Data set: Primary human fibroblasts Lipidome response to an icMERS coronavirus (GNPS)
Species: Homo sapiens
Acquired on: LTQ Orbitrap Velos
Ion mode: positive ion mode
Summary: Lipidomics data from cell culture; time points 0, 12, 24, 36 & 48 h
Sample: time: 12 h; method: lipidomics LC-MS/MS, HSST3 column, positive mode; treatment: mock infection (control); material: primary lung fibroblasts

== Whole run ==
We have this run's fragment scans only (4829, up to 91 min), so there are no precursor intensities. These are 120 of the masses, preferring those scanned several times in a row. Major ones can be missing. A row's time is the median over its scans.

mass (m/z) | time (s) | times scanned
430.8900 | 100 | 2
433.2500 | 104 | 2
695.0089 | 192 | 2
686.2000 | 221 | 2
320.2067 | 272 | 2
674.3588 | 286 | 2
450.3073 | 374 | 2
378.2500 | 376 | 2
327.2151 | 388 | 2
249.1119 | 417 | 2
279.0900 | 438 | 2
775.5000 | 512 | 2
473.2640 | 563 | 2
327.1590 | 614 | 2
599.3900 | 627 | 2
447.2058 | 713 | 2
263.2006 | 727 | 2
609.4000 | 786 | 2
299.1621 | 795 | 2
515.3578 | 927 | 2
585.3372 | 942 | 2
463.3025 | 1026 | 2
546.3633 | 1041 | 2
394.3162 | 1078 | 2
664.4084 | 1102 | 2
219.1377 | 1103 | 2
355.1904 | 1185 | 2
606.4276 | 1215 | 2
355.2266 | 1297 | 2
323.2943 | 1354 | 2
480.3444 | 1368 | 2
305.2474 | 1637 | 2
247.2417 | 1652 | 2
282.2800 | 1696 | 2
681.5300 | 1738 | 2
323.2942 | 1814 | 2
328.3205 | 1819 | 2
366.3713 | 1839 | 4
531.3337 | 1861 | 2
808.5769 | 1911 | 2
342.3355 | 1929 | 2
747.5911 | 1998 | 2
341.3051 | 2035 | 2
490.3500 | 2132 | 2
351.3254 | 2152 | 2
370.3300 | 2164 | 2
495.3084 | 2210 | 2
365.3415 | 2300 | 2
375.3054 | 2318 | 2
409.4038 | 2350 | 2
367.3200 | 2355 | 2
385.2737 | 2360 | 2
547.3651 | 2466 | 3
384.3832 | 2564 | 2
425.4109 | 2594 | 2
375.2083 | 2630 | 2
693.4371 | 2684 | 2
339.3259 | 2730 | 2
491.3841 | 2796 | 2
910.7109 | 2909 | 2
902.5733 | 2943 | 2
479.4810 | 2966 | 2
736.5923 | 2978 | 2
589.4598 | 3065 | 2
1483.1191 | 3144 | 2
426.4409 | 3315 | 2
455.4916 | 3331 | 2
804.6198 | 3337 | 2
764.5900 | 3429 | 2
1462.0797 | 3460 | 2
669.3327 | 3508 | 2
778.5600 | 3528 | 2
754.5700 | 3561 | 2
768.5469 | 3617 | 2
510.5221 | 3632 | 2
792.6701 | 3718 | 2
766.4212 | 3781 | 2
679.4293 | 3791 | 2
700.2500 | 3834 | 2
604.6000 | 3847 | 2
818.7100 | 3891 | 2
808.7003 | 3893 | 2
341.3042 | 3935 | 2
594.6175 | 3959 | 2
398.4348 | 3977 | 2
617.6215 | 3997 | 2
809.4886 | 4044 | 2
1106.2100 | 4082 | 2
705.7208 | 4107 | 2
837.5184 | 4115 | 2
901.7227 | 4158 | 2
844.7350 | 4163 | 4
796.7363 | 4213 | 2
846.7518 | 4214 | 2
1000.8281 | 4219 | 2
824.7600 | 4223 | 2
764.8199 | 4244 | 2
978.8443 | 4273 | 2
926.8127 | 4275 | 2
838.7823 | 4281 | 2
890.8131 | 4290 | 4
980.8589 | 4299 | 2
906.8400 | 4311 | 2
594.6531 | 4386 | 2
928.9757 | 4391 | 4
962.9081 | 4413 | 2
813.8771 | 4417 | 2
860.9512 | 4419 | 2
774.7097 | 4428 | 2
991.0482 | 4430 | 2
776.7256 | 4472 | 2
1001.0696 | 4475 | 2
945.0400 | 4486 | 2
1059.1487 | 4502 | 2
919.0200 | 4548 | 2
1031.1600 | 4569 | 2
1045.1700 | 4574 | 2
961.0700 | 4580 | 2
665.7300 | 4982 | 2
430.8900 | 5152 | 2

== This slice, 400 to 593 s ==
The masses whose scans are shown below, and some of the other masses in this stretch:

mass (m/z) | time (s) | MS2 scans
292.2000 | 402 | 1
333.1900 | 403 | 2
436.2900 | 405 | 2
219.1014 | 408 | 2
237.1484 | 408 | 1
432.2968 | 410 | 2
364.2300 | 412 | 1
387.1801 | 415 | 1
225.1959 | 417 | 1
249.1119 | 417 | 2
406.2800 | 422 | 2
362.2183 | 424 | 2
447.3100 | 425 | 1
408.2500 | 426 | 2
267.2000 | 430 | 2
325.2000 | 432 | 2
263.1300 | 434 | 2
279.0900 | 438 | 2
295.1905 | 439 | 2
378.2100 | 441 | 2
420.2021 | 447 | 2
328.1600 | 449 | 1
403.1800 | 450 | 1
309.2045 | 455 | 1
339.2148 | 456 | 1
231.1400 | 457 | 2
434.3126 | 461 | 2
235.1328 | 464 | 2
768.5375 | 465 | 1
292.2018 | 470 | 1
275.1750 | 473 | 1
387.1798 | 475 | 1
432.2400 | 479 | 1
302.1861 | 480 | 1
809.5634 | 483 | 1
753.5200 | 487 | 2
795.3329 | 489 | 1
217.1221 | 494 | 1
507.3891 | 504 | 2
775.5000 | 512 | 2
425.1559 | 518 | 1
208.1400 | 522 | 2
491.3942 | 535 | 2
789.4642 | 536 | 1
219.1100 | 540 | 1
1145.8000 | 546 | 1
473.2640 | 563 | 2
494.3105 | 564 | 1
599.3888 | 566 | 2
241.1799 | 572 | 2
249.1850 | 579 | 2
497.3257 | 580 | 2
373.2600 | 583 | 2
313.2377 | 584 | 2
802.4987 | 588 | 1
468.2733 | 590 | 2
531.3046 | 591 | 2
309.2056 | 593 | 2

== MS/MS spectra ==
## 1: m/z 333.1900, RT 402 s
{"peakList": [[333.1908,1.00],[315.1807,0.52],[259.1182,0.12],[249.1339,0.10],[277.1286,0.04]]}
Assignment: Likely formula C17H24N4O3 ([M+H]+, ion C17H25N4O3+). Estimated probability 0.99.
Annotated peaks:
  333.1908: precursor
  315.1807: C17H23N4O2+ (H2O lost)
  277.1286: C13H17N4O3+ (C4H8 lost)
  259.1182: C13H15N4O2+ (C4H10O lost)
  249.1339: C12H17N4O2+ (C5H8O lost)
Ranked candidates for C17H24N4O3 [M+H]+:
  CN(C)c1cc2c(cc1NC(=O)C(C)(C)C)n(C)c(=O)c(=O)n2C, p=0.13
  CC(C)c1cnc2c(c1NC(=O)C(C)(C)C)c(=O)n(C)c(=O)n2C, p=0.07
  CCCc1cnc2c(c1NC(=O)C(C)(C)C)c(=O)n(C)c(=O)n2C, p=0.05
  something else, p=0.75

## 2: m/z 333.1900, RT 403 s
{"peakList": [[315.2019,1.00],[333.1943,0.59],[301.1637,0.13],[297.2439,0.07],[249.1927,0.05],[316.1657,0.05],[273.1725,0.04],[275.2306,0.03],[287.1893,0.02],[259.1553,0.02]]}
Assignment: Ion formula C17H25N4O3+; adduct and structure open. This scan alone may not settle the call. Much of the strong signal is not assigned to this ion.

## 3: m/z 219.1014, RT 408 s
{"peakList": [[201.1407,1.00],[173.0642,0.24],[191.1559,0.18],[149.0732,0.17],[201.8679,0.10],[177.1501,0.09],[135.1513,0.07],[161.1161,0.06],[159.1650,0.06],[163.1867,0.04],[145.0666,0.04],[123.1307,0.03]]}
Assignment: Ion formula C13H15O3+; adduct and structure open. This scan alone may not settle the call. Much of the strong signal is not assigned to this ion.

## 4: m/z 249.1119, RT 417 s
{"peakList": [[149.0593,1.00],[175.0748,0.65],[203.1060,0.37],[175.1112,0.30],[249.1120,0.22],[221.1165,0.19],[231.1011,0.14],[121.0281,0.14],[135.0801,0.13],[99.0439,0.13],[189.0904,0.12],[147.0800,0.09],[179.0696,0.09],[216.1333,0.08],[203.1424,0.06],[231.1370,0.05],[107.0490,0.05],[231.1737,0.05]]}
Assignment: Likely formula C14H16O4 ([M+H]+, ion C14H17O4+). Estimated probability 0.81.
Annotated peaks:
  249.1120: precursor
  231.1011: C14H15O3+ (H2O lost)
  221.1165: C13H17O3+ (CO lost)
  203.1060: C13H15O2+ (CH2O2 lost)
  189.0904: C12H13O2+ (C2H4O2 lost)
  179.0696: C10H11O3+ (C4H6O lost)
  175.1112: C12H15O+ (C2H2O3 lost)
  175.0748: C11H11O2+ (C3H6O2 lost)
  149.0593: C9H9O2+ (C5H8O2 lost)
  147.0800: C10H11O+ (C4H6O3 lost)
  135.0801: C9H11O+ (C5H6O3 lost)
  121.0281: C7H5O2+ (C7H12O2 lost)
  107.0490: C7H7O+ (C7H10O3 lost)
  99.0439: C5H7O2+ (C9H10O2 lost)

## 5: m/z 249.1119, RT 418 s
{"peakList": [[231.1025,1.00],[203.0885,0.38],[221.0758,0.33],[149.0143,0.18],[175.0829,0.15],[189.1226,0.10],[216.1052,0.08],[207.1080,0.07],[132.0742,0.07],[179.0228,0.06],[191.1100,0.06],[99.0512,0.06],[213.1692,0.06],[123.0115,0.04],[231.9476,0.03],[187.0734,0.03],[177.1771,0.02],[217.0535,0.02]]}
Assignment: Best ion formula, uncertain: C14H17O4+.

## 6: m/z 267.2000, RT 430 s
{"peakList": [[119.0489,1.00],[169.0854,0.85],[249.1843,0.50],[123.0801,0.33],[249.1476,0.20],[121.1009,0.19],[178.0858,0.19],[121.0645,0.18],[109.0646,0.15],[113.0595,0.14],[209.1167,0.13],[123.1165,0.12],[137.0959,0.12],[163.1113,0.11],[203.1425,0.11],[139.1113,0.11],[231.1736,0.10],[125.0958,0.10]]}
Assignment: No confident formula. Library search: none.

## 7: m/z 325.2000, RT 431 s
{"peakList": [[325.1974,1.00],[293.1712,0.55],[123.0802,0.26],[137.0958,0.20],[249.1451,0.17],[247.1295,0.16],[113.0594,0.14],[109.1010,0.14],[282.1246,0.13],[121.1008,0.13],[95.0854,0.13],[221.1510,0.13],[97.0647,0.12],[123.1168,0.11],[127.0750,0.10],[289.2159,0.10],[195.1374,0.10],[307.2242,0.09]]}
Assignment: Best ion formula, uncertain: C18H29O5+. Estimated probability 0.88.
Annotated peaks:
  325.1974: precursor
  195.1374: C12H19O2+ (C6H10O3 lost)
  137.0958: C9H13O+ (C9H16O4 lost)
  127.0750: C7H11O2+ (C11H18O3 lost)
  123.1168: C9H15+
  123.0802: C8H11O+
  121.1008: C9H13+
  113.0594: C6H9O2+
  109.1010: C8H13+
  97.0647: C6H9O+
  95.0854: C7H11+

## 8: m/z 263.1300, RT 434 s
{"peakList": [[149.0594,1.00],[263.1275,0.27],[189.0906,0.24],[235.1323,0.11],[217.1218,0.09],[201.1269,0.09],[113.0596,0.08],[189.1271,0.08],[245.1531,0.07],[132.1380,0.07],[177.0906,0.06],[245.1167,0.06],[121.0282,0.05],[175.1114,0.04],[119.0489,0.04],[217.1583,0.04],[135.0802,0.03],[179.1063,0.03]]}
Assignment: Likely formula C15H18O4 ([M+H]+, ion C15H19O4+). Estimated probability 0.70.
Annotated peaks:
  263.1275: precursor
  245.1167: C15H17O3+ (H2O lost)
  235.1323: C14H19O3+ (CO lost)
  217.1218: C14H17O2+ (CH2O2 lost)
  201.1269: C14H17O+ (CH2O3 lost)
  189.1271: C13H17O+ (C2H2O3 lost)
  189.0906: C12H13O2+ (C3H6O2 lost)
  177.0906: C11H13O2+ (C4H6O2 lost)
  149.0594: C9H9O2+ (C6H10O2 lost)
  121.0282: C7H5O2+ (C8H14O2 lost)
  113.0596: C6H9O2+ (C9H10O2 lost)

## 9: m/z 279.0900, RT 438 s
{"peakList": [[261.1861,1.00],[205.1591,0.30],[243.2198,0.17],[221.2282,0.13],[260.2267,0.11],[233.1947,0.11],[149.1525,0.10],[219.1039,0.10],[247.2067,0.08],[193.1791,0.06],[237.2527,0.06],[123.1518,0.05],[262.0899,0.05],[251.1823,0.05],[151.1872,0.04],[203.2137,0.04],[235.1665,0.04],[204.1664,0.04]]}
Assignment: Best ion formula, uncertain: C18H16OP+. This scan alone may not settle the call.

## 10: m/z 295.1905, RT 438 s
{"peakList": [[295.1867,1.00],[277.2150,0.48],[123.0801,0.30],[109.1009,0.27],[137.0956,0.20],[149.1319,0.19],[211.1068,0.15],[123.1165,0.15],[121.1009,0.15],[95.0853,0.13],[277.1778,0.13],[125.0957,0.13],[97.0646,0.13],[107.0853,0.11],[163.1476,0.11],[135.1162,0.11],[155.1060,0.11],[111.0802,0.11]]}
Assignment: Mass differences fit C5H8O4 to 163.1476, C6H10O4 to 149.1319. By mass alone: 163.1476 C12H19+, 149.1319 C11H17+, 135.1162 C10H15+, 123.1165 C9H15+, 121.1009 C9H13+, 109.1009 C8H13+, 107.0853 C8H11+, 95.0853 C7H11+. No confident formula. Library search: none.

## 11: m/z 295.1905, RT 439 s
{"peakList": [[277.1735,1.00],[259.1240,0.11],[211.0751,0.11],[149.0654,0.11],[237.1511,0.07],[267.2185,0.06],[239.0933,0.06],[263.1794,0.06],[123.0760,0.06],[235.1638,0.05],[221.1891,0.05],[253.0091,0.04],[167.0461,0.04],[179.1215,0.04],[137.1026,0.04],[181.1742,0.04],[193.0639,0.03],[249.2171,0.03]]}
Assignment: Ion formula C17H27O4+; adduct and structure open. This scan alone may not settle the call. Much of the strong signal is not assigned to this ion.

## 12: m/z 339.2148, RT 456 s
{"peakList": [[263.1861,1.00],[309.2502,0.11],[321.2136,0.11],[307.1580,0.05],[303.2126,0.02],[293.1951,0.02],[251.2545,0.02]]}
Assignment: Formula candidates: C19H31O5+, score 0.14. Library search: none.

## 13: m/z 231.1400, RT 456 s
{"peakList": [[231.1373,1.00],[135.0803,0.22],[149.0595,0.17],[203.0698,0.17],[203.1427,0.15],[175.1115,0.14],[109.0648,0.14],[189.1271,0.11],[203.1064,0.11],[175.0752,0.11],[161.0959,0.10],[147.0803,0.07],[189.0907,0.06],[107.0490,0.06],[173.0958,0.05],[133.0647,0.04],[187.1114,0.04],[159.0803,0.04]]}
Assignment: Likely formula C15H18O2 ([M+H]+, ion C15H19O2+). Estimated probability 0.74.
Annotated peaks:
  231.1373: precursor
  203.1427: C14H19O+ (CO lost)
  203.1064: C13H15O2+ (C2H4 lost)
  189.1271: C13H17O+ (C2H2O lost)
  189.0907: C12H13O2+ (C3H6 lost)
  187.1114: C13H15O+ (C2H4O lost)
  175.1115: C12H15O+ (C3H4O lost)
  175.0752: C11H11O2+ (C4H8 lost)
  173.0958: C12H13O+ (C3H6O lost)
  161.0959: C11H13O+ (C4H6O lost)
  159.0803: C11H11O+ (C4H8O lost)
  149.0595: C9H9O2+ (C6H10 lost)
  147.0803: C10H11O+ (C5H8O lost)
  135.0803: C9H11O+ (C6H8O lost)
  133.0647: C9H9O+ (C6H10O lost)
  109.0648: C7H9O+ (C8H10O lost)
  107.0490: C7H7O+ (C8H12O lost)

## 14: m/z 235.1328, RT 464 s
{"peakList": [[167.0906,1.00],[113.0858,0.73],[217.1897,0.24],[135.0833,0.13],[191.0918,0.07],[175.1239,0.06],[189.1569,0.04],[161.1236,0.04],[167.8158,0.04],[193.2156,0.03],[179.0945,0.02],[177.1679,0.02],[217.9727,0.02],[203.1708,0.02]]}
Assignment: Ion formula C14H19O3+; adduct and structure open. This scan alone may not settle the call. Much of the strong signal is not assigned to this ion.

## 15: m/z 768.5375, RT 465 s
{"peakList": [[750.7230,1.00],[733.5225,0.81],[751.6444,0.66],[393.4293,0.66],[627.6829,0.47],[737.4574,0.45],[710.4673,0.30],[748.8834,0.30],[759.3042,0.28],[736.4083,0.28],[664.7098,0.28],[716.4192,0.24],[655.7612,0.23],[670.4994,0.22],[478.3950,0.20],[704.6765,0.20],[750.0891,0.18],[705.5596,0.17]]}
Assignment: Best ion formula, uncertain: C46H74NO8+. Much of the strong signal is not assigned to this ion.

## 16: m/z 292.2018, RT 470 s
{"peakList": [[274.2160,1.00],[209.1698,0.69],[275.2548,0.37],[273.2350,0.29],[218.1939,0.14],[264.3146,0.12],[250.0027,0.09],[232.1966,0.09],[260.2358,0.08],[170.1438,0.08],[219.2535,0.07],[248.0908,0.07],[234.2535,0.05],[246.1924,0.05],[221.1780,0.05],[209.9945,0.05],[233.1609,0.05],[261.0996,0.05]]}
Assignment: Best ion formula, uncertain: C16H26N3O2+. This scan alone may not settle the call.

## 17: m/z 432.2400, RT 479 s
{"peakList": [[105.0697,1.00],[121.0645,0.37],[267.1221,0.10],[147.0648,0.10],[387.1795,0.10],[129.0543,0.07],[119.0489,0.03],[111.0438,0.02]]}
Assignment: Best ion formula, uncertain: C24H34NO6+. This scan alone may not settle the call. Estimated probability 0.65.
Annotated peaks:
  387.1795: C22H27O6+ (C2H7N lost)
  267.1221: C14H19O5+ (C10H15NO lost)
  147.0648: C6H11O4+
  129.0543: C6H9O3+
  121.0645: C8H9O+
  105.0697: C8H9+

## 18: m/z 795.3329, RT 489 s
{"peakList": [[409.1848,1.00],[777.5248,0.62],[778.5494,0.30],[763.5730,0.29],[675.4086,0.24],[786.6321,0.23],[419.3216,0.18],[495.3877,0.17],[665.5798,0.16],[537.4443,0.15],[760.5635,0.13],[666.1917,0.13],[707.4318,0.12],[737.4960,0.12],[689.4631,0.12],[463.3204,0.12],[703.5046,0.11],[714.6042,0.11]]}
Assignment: Best ion formula, uncertain: C44H52NaO12+. Another ion of the same compound would help confirm this.

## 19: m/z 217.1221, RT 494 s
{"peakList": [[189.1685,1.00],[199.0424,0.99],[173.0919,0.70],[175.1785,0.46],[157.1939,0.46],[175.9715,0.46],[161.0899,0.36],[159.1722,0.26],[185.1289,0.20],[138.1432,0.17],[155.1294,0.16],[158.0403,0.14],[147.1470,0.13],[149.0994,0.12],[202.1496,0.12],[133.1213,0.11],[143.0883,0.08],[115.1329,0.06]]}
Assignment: Best ion formula, uncertain: C14H17O2+. Another ion of the same compound would help confirm this. Much of the strong signal is not assigned to this ion.

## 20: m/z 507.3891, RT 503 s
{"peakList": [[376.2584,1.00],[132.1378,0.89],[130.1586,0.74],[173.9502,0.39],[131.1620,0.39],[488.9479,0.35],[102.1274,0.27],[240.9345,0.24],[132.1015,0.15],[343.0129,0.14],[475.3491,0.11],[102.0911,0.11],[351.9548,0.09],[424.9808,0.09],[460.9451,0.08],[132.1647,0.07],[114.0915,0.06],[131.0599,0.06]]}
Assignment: Best ion formula, uncertain: C28H51N4O4+. This scan alone may not settle the call. Estimated probability 0.75.
Annotated peaks:
  376.2584: C21H34N3O3+ (C7H17NO lost)
  132.1378: C7H18NO+
  132.1015: C6H14NO2+
  131.0599: C8H7N2+
  130.1586: C8H20N+
  114.0915: C6H12NO+
  102.1274: C6H16N+
  102.0911: C5H12NO+

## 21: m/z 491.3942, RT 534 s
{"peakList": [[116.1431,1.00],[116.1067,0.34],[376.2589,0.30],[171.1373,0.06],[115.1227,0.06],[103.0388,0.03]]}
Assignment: By mass alone: 116.1431 C7H18N+, 115.1227 C6H15N2+. Formula candidates: C28H51N4O3+, score 0.40. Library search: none.

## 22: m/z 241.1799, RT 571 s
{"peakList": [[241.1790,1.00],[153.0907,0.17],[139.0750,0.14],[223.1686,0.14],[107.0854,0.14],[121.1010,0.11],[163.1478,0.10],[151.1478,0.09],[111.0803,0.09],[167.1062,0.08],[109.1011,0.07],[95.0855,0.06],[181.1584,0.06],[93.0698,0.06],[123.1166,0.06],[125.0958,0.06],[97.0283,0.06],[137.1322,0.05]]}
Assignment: Level 3: related to the [M+H-H2O]+ ion of 3-hydroxylauric acid, CCCCCCCCCC(O)CC(=O)O, with +C2H2O (+42.0106 Da). That gives C14H25O3+. Treat the relationship as a lead only.
Annotated peaks:
  241.1790: precursor
  223.1686: C14H23O2+ (H2O lost)
  181.1584: C12H21O+ (C2H4O2 lost)
  167.1062: C10H15O2+ (C4H10O lost)
  163.1478: C12H19+ (C2H6O3 lost)
  153.0907: C9H13O2+ (C5H12O lost)
  139.0750: C8H11O2+ (C6H14O lost)
  137.1322: C10H17+ (C4H8O3 lost)
  125.0958: C8H13O+ (C6H12O2 lost)
  123.1166: C9H15+ (C5H10O3 lost)
  121.1010: C9H13+ (C5H12O3 lost)
  111.0803: C7H11O+ (C7H14O2 lost)
  109.1011: C8H13+ (C6H12O3 lost)
  107.0854: C8H11+ (C6H14O3 lost)
  95.0855: C7H11+ (C7H14O3 lost)
  93.0698: C7H9+ (C7H16O3 lost)

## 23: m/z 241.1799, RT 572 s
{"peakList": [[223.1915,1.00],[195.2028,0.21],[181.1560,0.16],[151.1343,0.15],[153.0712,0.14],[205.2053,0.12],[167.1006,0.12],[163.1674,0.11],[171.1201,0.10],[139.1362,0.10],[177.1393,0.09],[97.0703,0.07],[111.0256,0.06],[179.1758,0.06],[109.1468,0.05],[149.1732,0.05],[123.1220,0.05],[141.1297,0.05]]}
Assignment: Ion formula C14H25O3+; adduct and structure open. This scan alone may not settle the call. Much of the strong signal is not assigned to this ion.

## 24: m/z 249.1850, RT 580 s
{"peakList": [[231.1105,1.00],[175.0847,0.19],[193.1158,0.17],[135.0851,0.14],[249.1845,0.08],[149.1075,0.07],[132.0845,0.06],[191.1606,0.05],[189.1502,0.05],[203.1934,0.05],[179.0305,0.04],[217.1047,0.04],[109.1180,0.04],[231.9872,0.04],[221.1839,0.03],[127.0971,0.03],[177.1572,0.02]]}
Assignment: Best ion formula, uncertain: C16H25O2+. This scan alone may not settle the call. Much of the strong signal is not assigned to this ion.

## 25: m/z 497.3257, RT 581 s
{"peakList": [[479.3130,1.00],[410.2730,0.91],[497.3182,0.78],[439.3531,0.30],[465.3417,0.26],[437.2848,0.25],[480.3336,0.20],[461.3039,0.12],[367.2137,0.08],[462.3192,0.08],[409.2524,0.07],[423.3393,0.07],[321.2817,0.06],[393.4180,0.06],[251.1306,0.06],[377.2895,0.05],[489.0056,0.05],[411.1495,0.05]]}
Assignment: Mass differences fit H2O to 479.3130, 2 H2O to 461.3039. No confident formula. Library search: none.

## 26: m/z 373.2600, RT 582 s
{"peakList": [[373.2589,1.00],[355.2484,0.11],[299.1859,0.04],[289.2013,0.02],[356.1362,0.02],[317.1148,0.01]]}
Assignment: Mass differences fit H2O to 355.2484. Formula candidates: C20H37O6+, score 0.64. If right, neutral C20H36O6, [M+H]+. If C20H37O6+: fragments: 355.2484 C20H35O5+, 299.1859 C16H27O5+, 289.2013 C15H29O5+. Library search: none.

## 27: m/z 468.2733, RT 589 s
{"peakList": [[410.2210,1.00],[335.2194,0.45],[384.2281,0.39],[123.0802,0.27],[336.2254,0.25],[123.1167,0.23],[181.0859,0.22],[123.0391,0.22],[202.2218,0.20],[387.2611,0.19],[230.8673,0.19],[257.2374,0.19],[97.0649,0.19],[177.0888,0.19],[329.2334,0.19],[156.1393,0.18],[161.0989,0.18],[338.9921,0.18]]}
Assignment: By mass alone: 156.1393 C9H18NO+, 123.1167 C9H15+. No confident formula. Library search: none.

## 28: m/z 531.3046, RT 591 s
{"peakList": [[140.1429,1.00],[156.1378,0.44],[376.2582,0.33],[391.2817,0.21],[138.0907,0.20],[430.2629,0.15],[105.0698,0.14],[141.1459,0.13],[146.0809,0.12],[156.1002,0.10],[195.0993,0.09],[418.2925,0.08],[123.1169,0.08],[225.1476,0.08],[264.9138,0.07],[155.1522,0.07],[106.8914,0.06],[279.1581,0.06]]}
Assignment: By mass alone: 146.0809 C6H12NO3+, 140.1429 C9H18N+, 123.1169 C9H15+, 105.0698 C8H9+. No confident formula. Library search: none.

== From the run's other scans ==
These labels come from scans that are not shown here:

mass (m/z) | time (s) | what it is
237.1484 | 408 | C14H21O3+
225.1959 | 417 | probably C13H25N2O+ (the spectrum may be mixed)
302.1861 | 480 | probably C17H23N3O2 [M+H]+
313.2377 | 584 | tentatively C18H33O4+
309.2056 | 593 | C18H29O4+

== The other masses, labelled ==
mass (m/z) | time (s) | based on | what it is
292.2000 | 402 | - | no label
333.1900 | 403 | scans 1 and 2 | probably C17H24N4O3 [M+H]+
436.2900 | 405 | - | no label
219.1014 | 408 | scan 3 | probably C13H15O3+ (the spectrum may be mixed)
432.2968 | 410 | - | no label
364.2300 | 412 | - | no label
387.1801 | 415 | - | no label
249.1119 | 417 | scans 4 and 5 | probably C14H16O4 [M+H]+
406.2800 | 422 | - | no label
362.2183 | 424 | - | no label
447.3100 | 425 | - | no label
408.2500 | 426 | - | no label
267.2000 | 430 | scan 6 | no label
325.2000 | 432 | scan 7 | tentatively C18H29O5+
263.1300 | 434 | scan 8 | probably C15H18O4 [M+H]+
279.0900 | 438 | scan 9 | tentatively C18H16OP+
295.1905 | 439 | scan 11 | probably C17H27O4+ (the spectrum may be mixed)
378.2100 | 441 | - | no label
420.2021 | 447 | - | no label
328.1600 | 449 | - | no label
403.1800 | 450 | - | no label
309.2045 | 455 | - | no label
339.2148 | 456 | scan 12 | no label
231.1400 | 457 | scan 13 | probably C15H18O2 [M+H]+
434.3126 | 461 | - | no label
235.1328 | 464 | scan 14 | probably C14H19O3+ (the spectrum may be mixed)
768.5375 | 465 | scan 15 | tentatively C46H74NO8+ (the spectrum may be mixed)
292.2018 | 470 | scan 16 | tentatively C16H26N3O2+
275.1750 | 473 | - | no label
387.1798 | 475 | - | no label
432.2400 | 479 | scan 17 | tentatively C24H34NO6+
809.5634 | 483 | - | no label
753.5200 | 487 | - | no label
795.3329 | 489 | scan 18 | tentatively C44H52NaO12+
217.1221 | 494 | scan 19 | tentatively C14H17O2+ (the spectrum may be mixed)
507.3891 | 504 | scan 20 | tentatively C28H51N4O4+
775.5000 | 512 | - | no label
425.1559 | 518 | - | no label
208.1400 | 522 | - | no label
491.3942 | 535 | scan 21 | no label
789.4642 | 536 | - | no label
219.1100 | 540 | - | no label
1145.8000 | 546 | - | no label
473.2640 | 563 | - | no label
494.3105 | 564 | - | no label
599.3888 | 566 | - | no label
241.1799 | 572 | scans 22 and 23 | C14H25O3+
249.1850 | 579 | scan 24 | tentatively C16H25O2+ (the spectrum may be mixed)
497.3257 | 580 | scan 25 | no label
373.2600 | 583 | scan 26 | no label
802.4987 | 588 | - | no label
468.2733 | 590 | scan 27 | no label
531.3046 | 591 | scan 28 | no label